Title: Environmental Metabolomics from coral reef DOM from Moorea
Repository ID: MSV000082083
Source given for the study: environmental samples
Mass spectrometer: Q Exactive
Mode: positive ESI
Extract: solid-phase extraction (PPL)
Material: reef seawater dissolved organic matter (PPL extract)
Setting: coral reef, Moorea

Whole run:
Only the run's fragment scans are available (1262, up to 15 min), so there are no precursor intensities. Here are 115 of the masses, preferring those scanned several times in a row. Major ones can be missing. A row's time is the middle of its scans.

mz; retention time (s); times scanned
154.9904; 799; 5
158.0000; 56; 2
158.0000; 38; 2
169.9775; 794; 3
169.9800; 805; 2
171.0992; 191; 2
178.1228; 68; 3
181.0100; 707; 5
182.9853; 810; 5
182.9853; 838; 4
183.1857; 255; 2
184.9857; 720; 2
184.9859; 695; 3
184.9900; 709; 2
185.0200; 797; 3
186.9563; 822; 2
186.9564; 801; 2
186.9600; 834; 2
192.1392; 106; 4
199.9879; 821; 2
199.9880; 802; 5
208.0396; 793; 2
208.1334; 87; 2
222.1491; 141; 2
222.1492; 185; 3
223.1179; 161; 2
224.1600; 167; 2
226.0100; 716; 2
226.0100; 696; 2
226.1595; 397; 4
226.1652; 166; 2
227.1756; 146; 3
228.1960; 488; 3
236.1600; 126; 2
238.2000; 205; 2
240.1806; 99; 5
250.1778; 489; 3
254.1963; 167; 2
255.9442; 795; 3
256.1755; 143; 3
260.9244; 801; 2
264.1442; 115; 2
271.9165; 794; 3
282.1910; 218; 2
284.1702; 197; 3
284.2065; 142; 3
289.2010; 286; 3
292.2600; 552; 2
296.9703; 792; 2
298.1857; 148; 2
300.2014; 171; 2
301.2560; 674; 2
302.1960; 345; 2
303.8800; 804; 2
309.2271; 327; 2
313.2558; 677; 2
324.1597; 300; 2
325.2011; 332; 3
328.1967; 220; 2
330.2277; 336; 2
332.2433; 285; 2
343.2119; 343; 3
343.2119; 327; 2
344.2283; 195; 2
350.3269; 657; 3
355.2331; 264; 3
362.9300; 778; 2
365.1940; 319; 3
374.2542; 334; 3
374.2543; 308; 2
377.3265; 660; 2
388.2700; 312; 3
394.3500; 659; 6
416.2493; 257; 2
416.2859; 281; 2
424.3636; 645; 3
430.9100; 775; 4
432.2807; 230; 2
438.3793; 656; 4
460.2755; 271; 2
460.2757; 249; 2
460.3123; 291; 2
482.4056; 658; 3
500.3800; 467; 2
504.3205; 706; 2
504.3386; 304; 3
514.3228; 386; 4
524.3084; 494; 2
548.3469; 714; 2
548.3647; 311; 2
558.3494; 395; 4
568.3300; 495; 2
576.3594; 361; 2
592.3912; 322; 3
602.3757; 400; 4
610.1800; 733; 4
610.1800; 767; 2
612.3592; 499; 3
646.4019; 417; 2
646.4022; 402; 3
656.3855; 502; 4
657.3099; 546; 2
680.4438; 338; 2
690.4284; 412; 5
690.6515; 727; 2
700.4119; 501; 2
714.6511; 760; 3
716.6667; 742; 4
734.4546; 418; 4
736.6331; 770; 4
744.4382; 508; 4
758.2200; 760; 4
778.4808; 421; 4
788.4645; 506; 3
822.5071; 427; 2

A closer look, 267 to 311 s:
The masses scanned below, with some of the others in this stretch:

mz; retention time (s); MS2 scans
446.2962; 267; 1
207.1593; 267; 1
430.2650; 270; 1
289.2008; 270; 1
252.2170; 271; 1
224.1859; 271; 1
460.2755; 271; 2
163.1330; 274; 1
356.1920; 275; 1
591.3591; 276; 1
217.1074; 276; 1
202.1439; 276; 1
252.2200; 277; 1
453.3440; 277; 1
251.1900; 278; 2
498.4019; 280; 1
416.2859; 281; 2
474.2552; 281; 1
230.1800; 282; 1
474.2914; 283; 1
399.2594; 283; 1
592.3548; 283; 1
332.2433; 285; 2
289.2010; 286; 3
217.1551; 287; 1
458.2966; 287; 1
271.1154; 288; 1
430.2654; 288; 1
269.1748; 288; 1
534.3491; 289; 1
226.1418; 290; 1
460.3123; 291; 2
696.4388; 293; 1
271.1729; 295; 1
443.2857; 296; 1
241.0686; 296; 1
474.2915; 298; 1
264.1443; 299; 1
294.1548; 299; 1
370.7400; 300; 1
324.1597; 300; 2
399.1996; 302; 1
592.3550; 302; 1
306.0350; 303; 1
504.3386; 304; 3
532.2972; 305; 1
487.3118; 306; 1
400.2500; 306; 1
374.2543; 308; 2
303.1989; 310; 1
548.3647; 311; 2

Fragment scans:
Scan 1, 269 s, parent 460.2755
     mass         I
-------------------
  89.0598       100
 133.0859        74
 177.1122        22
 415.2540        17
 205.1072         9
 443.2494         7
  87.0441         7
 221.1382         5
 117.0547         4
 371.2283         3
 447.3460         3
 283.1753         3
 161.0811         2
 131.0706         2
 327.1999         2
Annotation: Likely formula C19H38O11 ([M+NH4]+, ion C19H42NO11+). Likely class: Carboxylic acids and derivatives.
Structure candidates for C19H38O11 [M+NH4]+, most likely first:
- O=COCCOCCOCCOCCOCCOCCOCCOCCOCCO (in silico) (0.18)
- O=C(O)CCOCCOCCOCCOCCOCCOCCOCCOCCO (0.12)
- something else (0.70)
Assigned peaks:
- 443.2494 C19H39O11+ (loss of NH3)
- 415.2540 C18H39O10+ (loss of CH3NO)
- 221.1382 C10H21O5+
- 205.1072 C9H17O5+
- 177.1122 C8H17O4+
- 133.0859 C6H13O3+
- 89.0598 C4H9O2+
- 87.0441 C4H7O2+

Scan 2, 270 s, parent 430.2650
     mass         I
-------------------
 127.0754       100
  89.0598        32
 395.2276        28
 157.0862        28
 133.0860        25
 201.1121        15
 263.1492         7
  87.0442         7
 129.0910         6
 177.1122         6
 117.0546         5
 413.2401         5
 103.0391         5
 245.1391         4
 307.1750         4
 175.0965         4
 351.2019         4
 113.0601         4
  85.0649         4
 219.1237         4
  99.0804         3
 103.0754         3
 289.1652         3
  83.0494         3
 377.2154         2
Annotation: Likely formula C18H36O10 ([M+NH4]+, ion C18H40NO10+).
Assigned peaks:
- 395.2276 C18H35O9+ (loss of H2O + NH3)
- 351.2019 C16H31O8+
- 201.1121 C10H17O4+
- 177.1122 C8H17O4+
- 175.0965 C8H15O4+
- 157.0862 C8H13O3+
- 133.0860 C6H13O3+
- 129.0910 C7H13O2+
- 127.0754 C7H11O2+
- 117.0546 C5H9O3+
- 113.0601 C6H9O2+
- 103.0391 C4H7O3+
- 89.0598 C4H9O2+
- 87.0442 C4H7O2+

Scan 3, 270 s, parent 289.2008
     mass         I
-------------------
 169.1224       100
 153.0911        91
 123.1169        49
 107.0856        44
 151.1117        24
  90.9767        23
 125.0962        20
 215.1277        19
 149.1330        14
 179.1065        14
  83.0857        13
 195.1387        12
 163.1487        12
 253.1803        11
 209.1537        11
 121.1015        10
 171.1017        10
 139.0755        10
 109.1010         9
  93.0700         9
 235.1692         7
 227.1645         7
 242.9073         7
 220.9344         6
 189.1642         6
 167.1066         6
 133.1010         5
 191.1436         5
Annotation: Likely formula C15H28O5 ([M+H]+, ion C15H29O5+).
Assigned peaks:
- 253.1803 C15H25O3+ (loss of 2 H2O)
- 235.1692 C15H23O2+ (loss of 3 H2O)
- 227.1645 C13H23O3+ (loss of C2H6O2)
- 215.1277 C11H19O4+ (loss of C4H10O)
- 209.1537 C13H21O2+
- 195.1387 C12H19O2+
- 191.1436 C13H19O+
- 189.1642 C14H21+
- 171.1017 C9H15O3+
- 169.1224 C10H17O2+
- 163.1487 C12H19+
- 153.0911 C9H13O2+
- 151.1117 C10H15O+
- 149.1330 C11H17+
- 139.0755 C8H11O2+
- 133.1010 C10H13+
- 125.0962 C8H13O+
- 123.1169 C9H15+
- 121.1015 C9H13+
- 109.1010 C8H13+
- 107.0856 C8H11+
- 93.0700 C7H9+
- 83.0857 C6H11+

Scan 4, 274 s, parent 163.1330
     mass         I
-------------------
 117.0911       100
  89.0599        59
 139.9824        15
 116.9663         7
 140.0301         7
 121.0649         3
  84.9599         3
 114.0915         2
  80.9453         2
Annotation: Likely formula C8H18O3 ([M+H]+, ion C8H19O3+). Likely class: Organooxygen compounds.
Structure candidates for C8H18O3 [M+H]+, most likely first:
- Diethylene glycol diethyl ether, CCOCCOCCOCC (0.13)
- something else (0.87)
Assigned peaks:
- 117.0911 C6H13O2+ (loss of C2H6O)
- 89.0599 C4H9O2+ (loss of C4H10O)

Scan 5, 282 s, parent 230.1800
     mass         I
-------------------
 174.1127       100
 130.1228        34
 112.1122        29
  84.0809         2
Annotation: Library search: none. Formula: undetermined.

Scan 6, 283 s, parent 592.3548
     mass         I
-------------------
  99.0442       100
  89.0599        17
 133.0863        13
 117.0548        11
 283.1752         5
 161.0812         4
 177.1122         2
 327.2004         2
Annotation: Likely formula C25H50O14 ([M+NH4]+, ion C25H54NO14+). Likely class: Carboxylic acids and derivatives.
Structure candidates for C25H50O14 [M+NH4]+, most likely first:
- O=C(O)CCOCCOCCOCCOCCOCCOCCOCCOCCOCCOCCOCCO (0.09)
- COC(=O)COCCOCCOCCOCCOCCOCCOCCOCCOCCOCCOCCO (0.04)
- O=C(CCOCCOCCOCCOCCOCCOCCO)OCCOCCOCCOCCOCCO (in silico) (0.03)
- something else (0.84)
Assigned peaks:
- 283.1752 C12H27O7+
- 161.0812 C7H13O4+
- 133.0863 C6H13O3+
- 117.0548 C5H9O3+
- 99.0442 C5H7O2+
- 89.0599 C4H9O2+

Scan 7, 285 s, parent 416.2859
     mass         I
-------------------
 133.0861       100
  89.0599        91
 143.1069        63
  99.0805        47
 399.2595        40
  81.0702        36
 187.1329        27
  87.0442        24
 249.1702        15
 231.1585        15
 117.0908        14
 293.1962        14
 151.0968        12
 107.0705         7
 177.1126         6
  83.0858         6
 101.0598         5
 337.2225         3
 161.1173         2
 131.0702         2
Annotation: Likely formula C18H38O9 ([M+NH4]+, ion C18H42NO9+). Likely class: Organooxygen compounds.
Assigned peaks:
- 399.2595 C18H39O9+ (loss of NH3)
- 187.1329 C10H19O3+
- 177.1126 C8H17O4+
- 151.0968 C6H15O4+
- 143.1069 C8H15O2+
- 133.0861 C6H13O3+
- 117.0908 C6H13O2+
- 107.0705 C4H11O3+
- 101.0598 C5H9O2+
- 99.0805 C6H11O+
- 89.0599 C4H9O2+
- 87.0442 C4H7O2+
- 83.0858 C6H11+
- 81.0702 C6H9+

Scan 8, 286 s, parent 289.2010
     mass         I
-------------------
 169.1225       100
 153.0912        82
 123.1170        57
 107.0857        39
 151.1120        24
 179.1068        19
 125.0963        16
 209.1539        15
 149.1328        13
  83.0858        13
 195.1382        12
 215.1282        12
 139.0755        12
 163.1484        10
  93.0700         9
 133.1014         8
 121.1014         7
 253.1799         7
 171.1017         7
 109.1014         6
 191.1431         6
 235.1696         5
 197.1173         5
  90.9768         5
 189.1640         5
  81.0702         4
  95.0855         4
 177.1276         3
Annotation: Likely formula C15H28O5 ([M+H]+, ion C15H29O5+).
Assigned peaks:
- 253.1799 C15H25O3+ (loss of 2 H2O)
- 235.1696 C15H23O2+ (loss of 3 H2O)
- 215.1282 C11H19O4+ (loss of C4H10O)
- 209.1539 C13H21O2+
- 195.1382 C12H19O2+
- 191.1431 C13H19O+
- 189.1640 C14H21+
- 171.1017 C9H15O3+
- 169.1225 C10H17O2+
- 163.1484 C12H19+
- 153.0912 C9H13O2+
- 151.1120 C10H15O+
- 149.1328 C11H17+
- 139.0755 C8H11O2+
- 133.1014 C10H13+
- 125.0963 C8H13O+
- 123.1170 C9H15+
- 121.1014 C9H13+
- 109.1014 C8H13+
- 107.0857 C8H11+
- 93.0700 C7H9+
- 83.0858 C6H11+

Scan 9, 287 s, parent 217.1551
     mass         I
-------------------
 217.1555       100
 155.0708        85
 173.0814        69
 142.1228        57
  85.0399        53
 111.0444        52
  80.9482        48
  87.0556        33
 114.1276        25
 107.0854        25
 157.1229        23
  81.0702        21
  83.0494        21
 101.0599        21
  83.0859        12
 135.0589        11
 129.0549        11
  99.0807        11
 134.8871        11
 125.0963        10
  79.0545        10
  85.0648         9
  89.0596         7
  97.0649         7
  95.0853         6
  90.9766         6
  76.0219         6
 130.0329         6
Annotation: Tentative composition C10H21N2O3+. A better scan would help confirm this.
Assigned peaks:
- 217.1555 C10H21N2O3+ (precursor)
- 157.1229 C9H17O2+ (loss of CH4N2O)
- 142.1228 C8H16NO+ (loss of C2H5NO2)
- 129.0549 C6H9O3+ (loss of C4H12N2)
- 125.0963 C8H13O+ (loss of C2H8N2O2)
- 114.1276 C7H16N+
- 111.0444 C6H7O2+
- 107.0854 C8H11+
- 101.0599 C5H9O2+
- 99.0807 C6H11O+
- 97.0649 C6H9O+
- 95.0853 C7H11+
- 87.0556 C3H7N2O+
- 85.0648 C5H9O+
- 85.0399 C3H5N2O+
- 83.0859 C6H11+
- 83.0494 C5H7O+
- 81.0702 C6H9+
- 79.0545 C6H7+

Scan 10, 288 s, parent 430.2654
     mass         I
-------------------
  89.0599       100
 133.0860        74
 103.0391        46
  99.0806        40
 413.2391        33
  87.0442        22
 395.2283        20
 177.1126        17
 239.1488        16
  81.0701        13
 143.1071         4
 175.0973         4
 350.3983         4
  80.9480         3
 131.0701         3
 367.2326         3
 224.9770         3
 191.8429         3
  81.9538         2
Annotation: Likely formula C18H36O10 ([M+NH4]+, ion C18H40NO10+).
Assigned peaks:
- 413.2391 C18H37O10+ (loss of NH3)
- 395.2283 C18H35O9+ (loss of H2O + NH3)
- 239.1488 C10H23O6+
- 177.1126 C8H17O4+
- 143.1071 C8H15O2+
- 133.0860 C6H13O3+
- 103.0391 C4H7O3+
- 99.0806 C6H11O+
- 89.0599 C4H9O2+
- 87.0442 C4H7O2+
- 81.0701 C6H9+

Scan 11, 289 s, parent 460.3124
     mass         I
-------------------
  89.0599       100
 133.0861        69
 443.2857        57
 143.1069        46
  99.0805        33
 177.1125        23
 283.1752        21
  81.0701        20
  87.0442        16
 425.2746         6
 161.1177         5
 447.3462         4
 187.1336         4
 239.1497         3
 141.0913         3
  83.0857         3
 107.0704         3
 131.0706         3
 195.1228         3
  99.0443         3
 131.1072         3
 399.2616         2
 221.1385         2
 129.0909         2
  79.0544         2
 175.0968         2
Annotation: Likely formula C20H42O10 ([M+NH4]+, ion C20H46NO10+). Likely class: Organooxygen compounds.
Assigned peaks:
- 443.2857 C20H43O10+ (loss of NH3)
- 425.2746 C20H41O9+ (loss of H2O + NH3)
- 283.1752 C12H27O7+
- 177.1125 C8H17O4+
- 161.1177 C8H17O3+
- 143.1069 C8H15O2+
- 133.0861 C6H13O3+
- 99.0805 C6H11O+
- 89.0599 C4H9O2+
- 87.0442 C4H7O2+
- 81.0701 C6H9+

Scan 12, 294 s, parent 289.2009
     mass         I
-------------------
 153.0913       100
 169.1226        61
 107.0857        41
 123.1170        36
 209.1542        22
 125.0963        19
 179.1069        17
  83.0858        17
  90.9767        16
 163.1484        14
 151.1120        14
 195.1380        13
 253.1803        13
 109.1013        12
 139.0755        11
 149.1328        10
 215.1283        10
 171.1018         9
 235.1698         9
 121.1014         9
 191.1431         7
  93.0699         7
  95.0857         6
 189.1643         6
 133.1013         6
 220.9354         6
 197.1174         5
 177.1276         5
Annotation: Likely formula C15H28O5 ([M+H]+, ion C15H29O5+).
Assigned peaks:
- 253.1803 C15H25O3+ (loss of 2 H2O)
- 235.1698 C15H23O2+ (loss of 3 H2O)
- 215.1283 C11H19O4+ (loss of C4H10O)
- 209.1542 C13H21O2+
- 195.1380 C12H19O2+
- 191.1431 C13H19O+
- 189.1643 C14H21+
- 177.1276 C12H17O+
- 171.1018 C9H15O3+
- 169.1226 C10H17O2+
- 163.1484 C12H19+
- 153.0913 C9H13O2+
- 151.1120 C10H15O+
- 149.1328 C11H17+
- 139.0755 C8H11O2+
- 133.1013 C10H13+
- 125.0963 C8H13O+
- 123.1170 C9H15+
- 121.1014 C9H13+
- 109.1013 C8H13+
- 107.0857 C8H11+
- 95.0857 C7H11+
- 93.0699 C7H9+
- 83.0858 C6H11+

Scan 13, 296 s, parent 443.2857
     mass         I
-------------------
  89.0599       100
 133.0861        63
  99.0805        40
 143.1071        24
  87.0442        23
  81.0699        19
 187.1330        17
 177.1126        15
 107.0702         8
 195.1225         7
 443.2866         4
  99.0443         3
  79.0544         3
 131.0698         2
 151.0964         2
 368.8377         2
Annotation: Elutes with scan 11, and the two masses fit one molecule, C20H42O10, as [M+NH4]+ there and [M+H]+ here. So this ion is probably C20H43O10+.
Assigned peaks:
- 443.2866 C20H43O10+ (precursor)
- 195.1225 C8H19O5+
- 187.1330 C10H19O3+
- 177.1126 C8H17O4+
- 143.1071 C8H15O2+
- 133.0861 C6H13O3+
- 107.0702 C4H11O3+
- 99.0805 C6H11O+
- 89.0599 C4H9O2+
- 87.0442 C4H7O2+
- 81.0699 C6H9+

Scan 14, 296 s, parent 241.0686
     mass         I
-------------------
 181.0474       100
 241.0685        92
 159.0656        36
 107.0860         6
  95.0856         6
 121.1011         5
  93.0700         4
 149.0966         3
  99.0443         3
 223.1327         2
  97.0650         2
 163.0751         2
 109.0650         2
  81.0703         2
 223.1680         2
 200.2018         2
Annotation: triacetin, CC(=O)OCC(COC(C)=O)OC(C)=O or a close isomer (C9H14O6, [M+Na]+). Likely class: Glycerolipids.
Structure candidates for C9H14O6 [M+Na]+, most likely first:
- triacetin, CC(=O)OCC(COC(C)=O)OC(C)=O (0.43)
- something else (0.57)
Assigned peaks:
- 241.0685 C9H14NaO6+ (precursor)
- 181.0474 C7H10NaO4+ (loss of C2H4O2)
- 159.0656 C7H11O4+ (loss of C2H3NaO2)
- 95.0856 C7H11+

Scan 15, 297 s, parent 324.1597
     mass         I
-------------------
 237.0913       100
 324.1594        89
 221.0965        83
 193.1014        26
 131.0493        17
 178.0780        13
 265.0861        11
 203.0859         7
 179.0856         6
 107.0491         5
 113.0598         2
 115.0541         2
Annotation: The ion is C20H22NO3+.
Assigned peaks:
- 324.1594 C20H22NO3+ (precursor)
- 265.0861 C17H13O3+ (loss of C3H9N)
- 237.0913 C16H13O2+ (loss of C4H9NO)
- 221.0965 C16H13O+
- 203.0859 C16H11+
- 193.1014 C15H13+
- 179.0856 C14H11+
- 178.0780 C14H10+•
- 131.0493 C9H7O+
- 107.0491 C7H7O+

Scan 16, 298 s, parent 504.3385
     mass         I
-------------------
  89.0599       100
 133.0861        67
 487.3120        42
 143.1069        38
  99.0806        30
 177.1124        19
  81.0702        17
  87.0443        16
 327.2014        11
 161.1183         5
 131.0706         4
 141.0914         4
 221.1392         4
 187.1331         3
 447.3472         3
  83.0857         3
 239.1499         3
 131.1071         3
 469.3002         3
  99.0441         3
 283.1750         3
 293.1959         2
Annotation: Likely formula C22H46O11 ([M+NH4]+, ion C22H50NO11+). Likely class: Organooxygen compounds.
Assigned peaks:
- 487.3120 C22H47O11+ (loss of NH3)
- 327.2014 C14H31O8+
- 177.1124 C8H17O4+
- 143.1069 C8H15O2+
- 141.0914 C8H13O2+
- 133.0861 C6H13O3+
- 131.0706 C6H11O3+
- 99.0806 C6H11O+
- 89.0599 C4H9O2+
- 87.0443 C4H7O2+
- 81.0702 C6H9+

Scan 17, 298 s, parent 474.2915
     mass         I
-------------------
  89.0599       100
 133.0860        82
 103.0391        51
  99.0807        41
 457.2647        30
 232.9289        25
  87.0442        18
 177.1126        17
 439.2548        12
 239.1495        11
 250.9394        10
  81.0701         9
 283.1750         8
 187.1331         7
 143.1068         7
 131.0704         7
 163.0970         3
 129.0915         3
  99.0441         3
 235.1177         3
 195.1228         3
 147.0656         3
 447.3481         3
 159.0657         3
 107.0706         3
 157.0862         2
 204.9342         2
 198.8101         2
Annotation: Likely formula C20H40O11 ([M+NH4]+, ion C20H44NO11+).
Assigned peaks:
- 457.2647 C20H41O11+ (loss of NH3)
- 439.2548 C20H39O10+ (loss of H2O + NH3)
- 283.1750 C12H27O7+
- 239.1495 C10H23O6+
- 187.1331 C10H19O3+
- 177.1126 C8H17O4+
- 143.1068 C8H15O2+
- 133.0860 C6H13O3+
- 131.0704 C6H11O3+
- 103.0391 C4H7O3+
- 99.0807 C6H11O+
- 89.0599 C4H9O2+
- 87.0442 C4H7O2+
- 81.0701 C6H9+

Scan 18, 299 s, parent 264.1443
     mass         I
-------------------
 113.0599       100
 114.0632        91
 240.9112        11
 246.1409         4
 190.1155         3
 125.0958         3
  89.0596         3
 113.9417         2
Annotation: Tentative composition C11H22NO6+. Another ion of the same compound would help confirm this.

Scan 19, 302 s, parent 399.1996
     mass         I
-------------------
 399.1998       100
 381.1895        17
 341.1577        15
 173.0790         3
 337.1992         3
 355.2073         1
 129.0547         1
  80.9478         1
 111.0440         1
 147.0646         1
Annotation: Likely formula C18H32O8 ([M+Na]+, ion C18H32NaO8+).
Assigned peaks:
- 399.1998 C18H32NaO8+ (precursor)
- 381.1895 C18H30NaO7+ (loss of H2O)
- 341.1577 C15H26NaO7+ (loss of C3H6O)
- 337.1992 C17H30NaO5+ (loss of CH2O3)
- 173.0790 C6H14NaO4+

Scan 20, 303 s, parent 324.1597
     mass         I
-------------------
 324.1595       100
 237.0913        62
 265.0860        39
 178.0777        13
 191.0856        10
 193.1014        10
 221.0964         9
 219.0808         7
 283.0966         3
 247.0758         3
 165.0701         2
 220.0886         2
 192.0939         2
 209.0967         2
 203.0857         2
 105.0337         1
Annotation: The ion is C20H22NO3+.
Assigned peaks:
- 324.1595 C20H22NO3+ (precursor)
- 265.0860 C17H13O3+ (loss of C3H9N)
- 247.0758 C17H11O2+
- 237.0913 C16H13O2+ (loss of C4H9NO)
- 221.0964 C16H13O+
- 219.0808 C16H11O+
- 193.1014 C15H13+
- 191.0856 C15H11+
- 178.0777 C14H10+•

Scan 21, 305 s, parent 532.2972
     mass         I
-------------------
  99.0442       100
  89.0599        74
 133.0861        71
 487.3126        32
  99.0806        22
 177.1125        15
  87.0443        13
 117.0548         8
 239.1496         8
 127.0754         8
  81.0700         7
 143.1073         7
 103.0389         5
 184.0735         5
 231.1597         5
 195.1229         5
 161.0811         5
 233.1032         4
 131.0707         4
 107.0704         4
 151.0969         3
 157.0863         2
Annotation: Likely formula C22H42O13 ([M+NH4]+, ion C22H46NO13+). Likely class: Carboxylic acids and derivatives.
Structure candidates for C22H42O13 [M+NH4]+, most likely first:
- O=C(O)CCOCCOCCOCCOCCOCCOCCOCCOCCOCCC(=O)O (0.38)
- something else (0.62)
Assigned peaks:
- 239.1496 C10H23O6+
- 231.1597 C12H23O4+
- 195.1229 C8H19O5+
- 177.1125 C8H17O4+
- 161.0811 C7H13O4+
- 143.1073 C8H15O2+
- 133.0861 C6H13O3+
- 127.0754 C7H11O2+
- 117.0548 C5H9O3+
- 103.0389 C4H7O3+
- 99.0806 C6H11O+
- 99.0442 C5H7O2+
- 89.0599 C4H9O2+
- 87.0443 C4H7O2+
- 81.0700 C6H9+

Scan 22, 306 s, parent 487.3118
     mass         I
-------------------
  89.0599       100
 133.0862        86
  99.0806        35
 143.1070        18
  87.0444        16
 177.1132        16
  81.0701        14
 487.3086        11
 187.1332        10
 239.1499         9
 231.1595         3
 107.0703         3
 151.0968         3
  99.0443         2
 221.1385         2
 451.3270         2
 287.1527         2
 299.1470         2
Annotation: Comes out with scan 16, and together they fit one molecule, C22H46O11, as [M+NH4]+ there and [M+H]+ here. That would make the ion C22H47O11+.
Assigned peaks:
- 487.3086 C22H47O11+ (precursor)
- 239.1499 C10H23O6+
- 187.1332 C10H19O3+
- 177.1132 C8H17O4+
- 143.1070 C8H15O2+
- 133.0862 C6H13O3+
- 99.0806 C6H11O+
- 89.0599 C4H9O2+
- 87.0444 C4H7O2+
- 81.0701 C6H9+

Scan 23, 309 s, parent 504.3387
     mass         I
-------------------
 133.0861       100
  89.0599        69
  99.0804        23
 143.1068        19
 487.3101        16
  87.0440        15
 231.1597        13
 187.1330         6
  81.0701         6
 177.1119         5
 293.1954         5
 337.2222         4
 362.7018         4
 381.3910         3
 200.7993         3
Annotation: Likely formula C22H46O11 ([M+NH4]+, ion C22H50NO11+). Likely class: Organooxygen compounds.
Assigned peaks:
- 487.3101 C22H47O11+ (loss of NH3)
- 231.1597 C12H23O4+
- 187.1330 C10H19O3+
- 177.1119 C8H17O4+
- 143.1068 C8H15O2+
- 133.0861 C6H13O3+
- 99.0804 C6H11O+
- 89.0599 C4H9O2+
- 87.0440 C4H7O2+
- 81.0701 C6H9+

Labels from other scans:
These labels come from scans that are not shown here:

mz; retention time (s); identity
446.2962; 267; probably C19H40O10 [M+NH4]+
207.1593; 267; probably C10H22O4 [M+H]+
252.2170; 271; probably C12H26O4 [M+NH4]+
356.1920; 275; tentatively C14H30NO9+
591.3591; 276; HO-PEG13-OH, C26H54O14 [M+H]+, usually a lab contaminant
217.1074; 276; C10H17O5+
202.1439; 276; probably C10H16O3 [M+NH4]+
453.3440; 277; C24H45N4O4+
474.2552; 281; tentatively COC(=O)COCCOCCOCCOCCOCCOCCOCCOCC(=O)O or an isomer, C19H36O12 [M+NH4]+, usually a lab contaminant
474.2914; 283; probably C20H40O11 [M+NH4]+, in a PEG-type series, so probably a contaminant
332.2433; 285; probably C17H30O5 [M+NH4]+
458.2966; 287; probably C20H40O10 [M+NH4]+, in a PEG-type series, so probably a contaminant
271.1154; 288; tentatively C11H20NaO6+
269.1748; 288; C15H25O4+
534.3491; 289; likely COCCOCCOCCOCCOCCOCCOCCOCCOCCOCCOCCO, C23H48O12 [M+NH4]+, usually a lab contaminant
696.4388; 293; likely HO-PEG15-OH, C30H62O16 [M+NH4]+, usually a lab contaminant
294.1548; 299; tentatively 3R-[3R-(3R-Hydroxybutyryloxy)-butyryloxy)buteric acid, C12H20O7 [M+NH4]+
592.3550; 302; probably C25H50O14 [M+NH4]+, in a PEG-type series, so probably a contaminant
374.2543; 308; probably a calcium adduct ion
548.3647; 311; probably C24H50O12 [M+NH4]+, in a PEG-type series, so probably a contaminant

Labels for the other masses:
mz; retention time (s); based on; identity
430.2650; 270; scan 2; probably C18H36O10 [M+NH4]+, in a PEG-type series, so probably a contaminant
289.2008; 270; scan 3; probably C15H28O5 [M+H]+
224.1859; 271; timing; probably [M+NH4]+ of the molecule that gives 207.1593 (C10H22O4)
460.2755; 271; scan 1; probably C19H38O11 [M+NH4]+, in a PEG-type series, so probably a contaminant
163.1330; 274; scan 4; probably C8H18O3 [M+H]+
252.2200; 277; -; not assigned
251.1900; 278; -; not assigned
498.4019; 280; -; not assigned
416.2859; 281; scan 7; probably C18H38O9 [M+NH4]+, in a PEG-type series, so probably a contaminant
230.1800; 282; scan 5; not assigned
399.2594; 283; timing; probably [M+H]+ of the molecule that gives 416.2859 (C18H38O9), in a PEG-type series, so probably a contaminant
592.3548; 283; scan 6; probably C25H50O14 [M+NH4]+, in a PEG-type series, so probably a contaminant
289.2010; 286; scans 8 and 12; probably C15H28O5 [M+H]+
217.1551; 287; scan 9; tentatively C10H21N2O3+
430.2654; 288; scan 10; probably C18H36O10 [M+NH4]+, in a PEG-type series, so probably a contaminant
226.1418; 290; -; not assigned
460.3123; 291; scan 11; probably C20H42O10 [M+NH4]+, in a PEG-type series, so probably a contaminant
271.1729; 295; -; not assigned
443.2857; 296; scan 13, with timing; probably [M+H]+ of the molecule that gives 460.3123 (C20H42O10), in a PEG-type series, so probably a contaminant
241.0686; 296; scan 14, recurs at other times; triacetin or an isomer, C9H14O6 [M+Na]+ (perhaps background, or a peak's tail)
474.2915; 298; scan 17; probably C20H40O11 [M+NH4]+, in a PEG-type series, so probably a contaminant
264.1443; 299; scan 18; tentatively C11H22NO6+
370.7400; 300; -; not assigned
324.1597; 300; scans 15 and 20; C20H22NO3+
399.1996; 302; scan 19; probably C18H32O8 [M+Na]+
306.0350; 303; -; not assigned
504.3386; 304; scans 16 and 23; probably C22H46O11 [M+NH4]+, in a PEG-type series, so probably a contaminant
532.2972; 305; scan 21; probably C22H42O13 [M+NH4]+
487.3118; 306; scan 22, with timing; probably [M+H]+ of the molecule that gives 504.3386 (C22H46O11), in a PEG-type series, so probably a contaminant
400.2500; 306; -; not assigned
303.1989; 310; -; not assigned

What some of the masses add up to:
- At 267 s, 2 masses probably come from one molecule, C10H22O4: 207.1593 [M+H]+ and 224.1859 [M+NH4]+.
- At 281 s, 2 masses probably come from one molecule, C18H38O9, in a PEG-type series, so probably a contaminant: 416.2859 [M+NH4]+ and 399.2594 [M+H]+.
- At 291 s, 2 masses probably come from one molecule, C20H42O10, in a PEG-type series, so probably a contaminant: 460.3123 [M+NH4]+ and 443.2857 [M+H]+.
- At 304 s, 2 masses probably come from one molecule, C22H46O11, in a PEG-type series, so probably a contaminant: 504.3386 [M+NH4]+ and 487.3118 [M+H]+.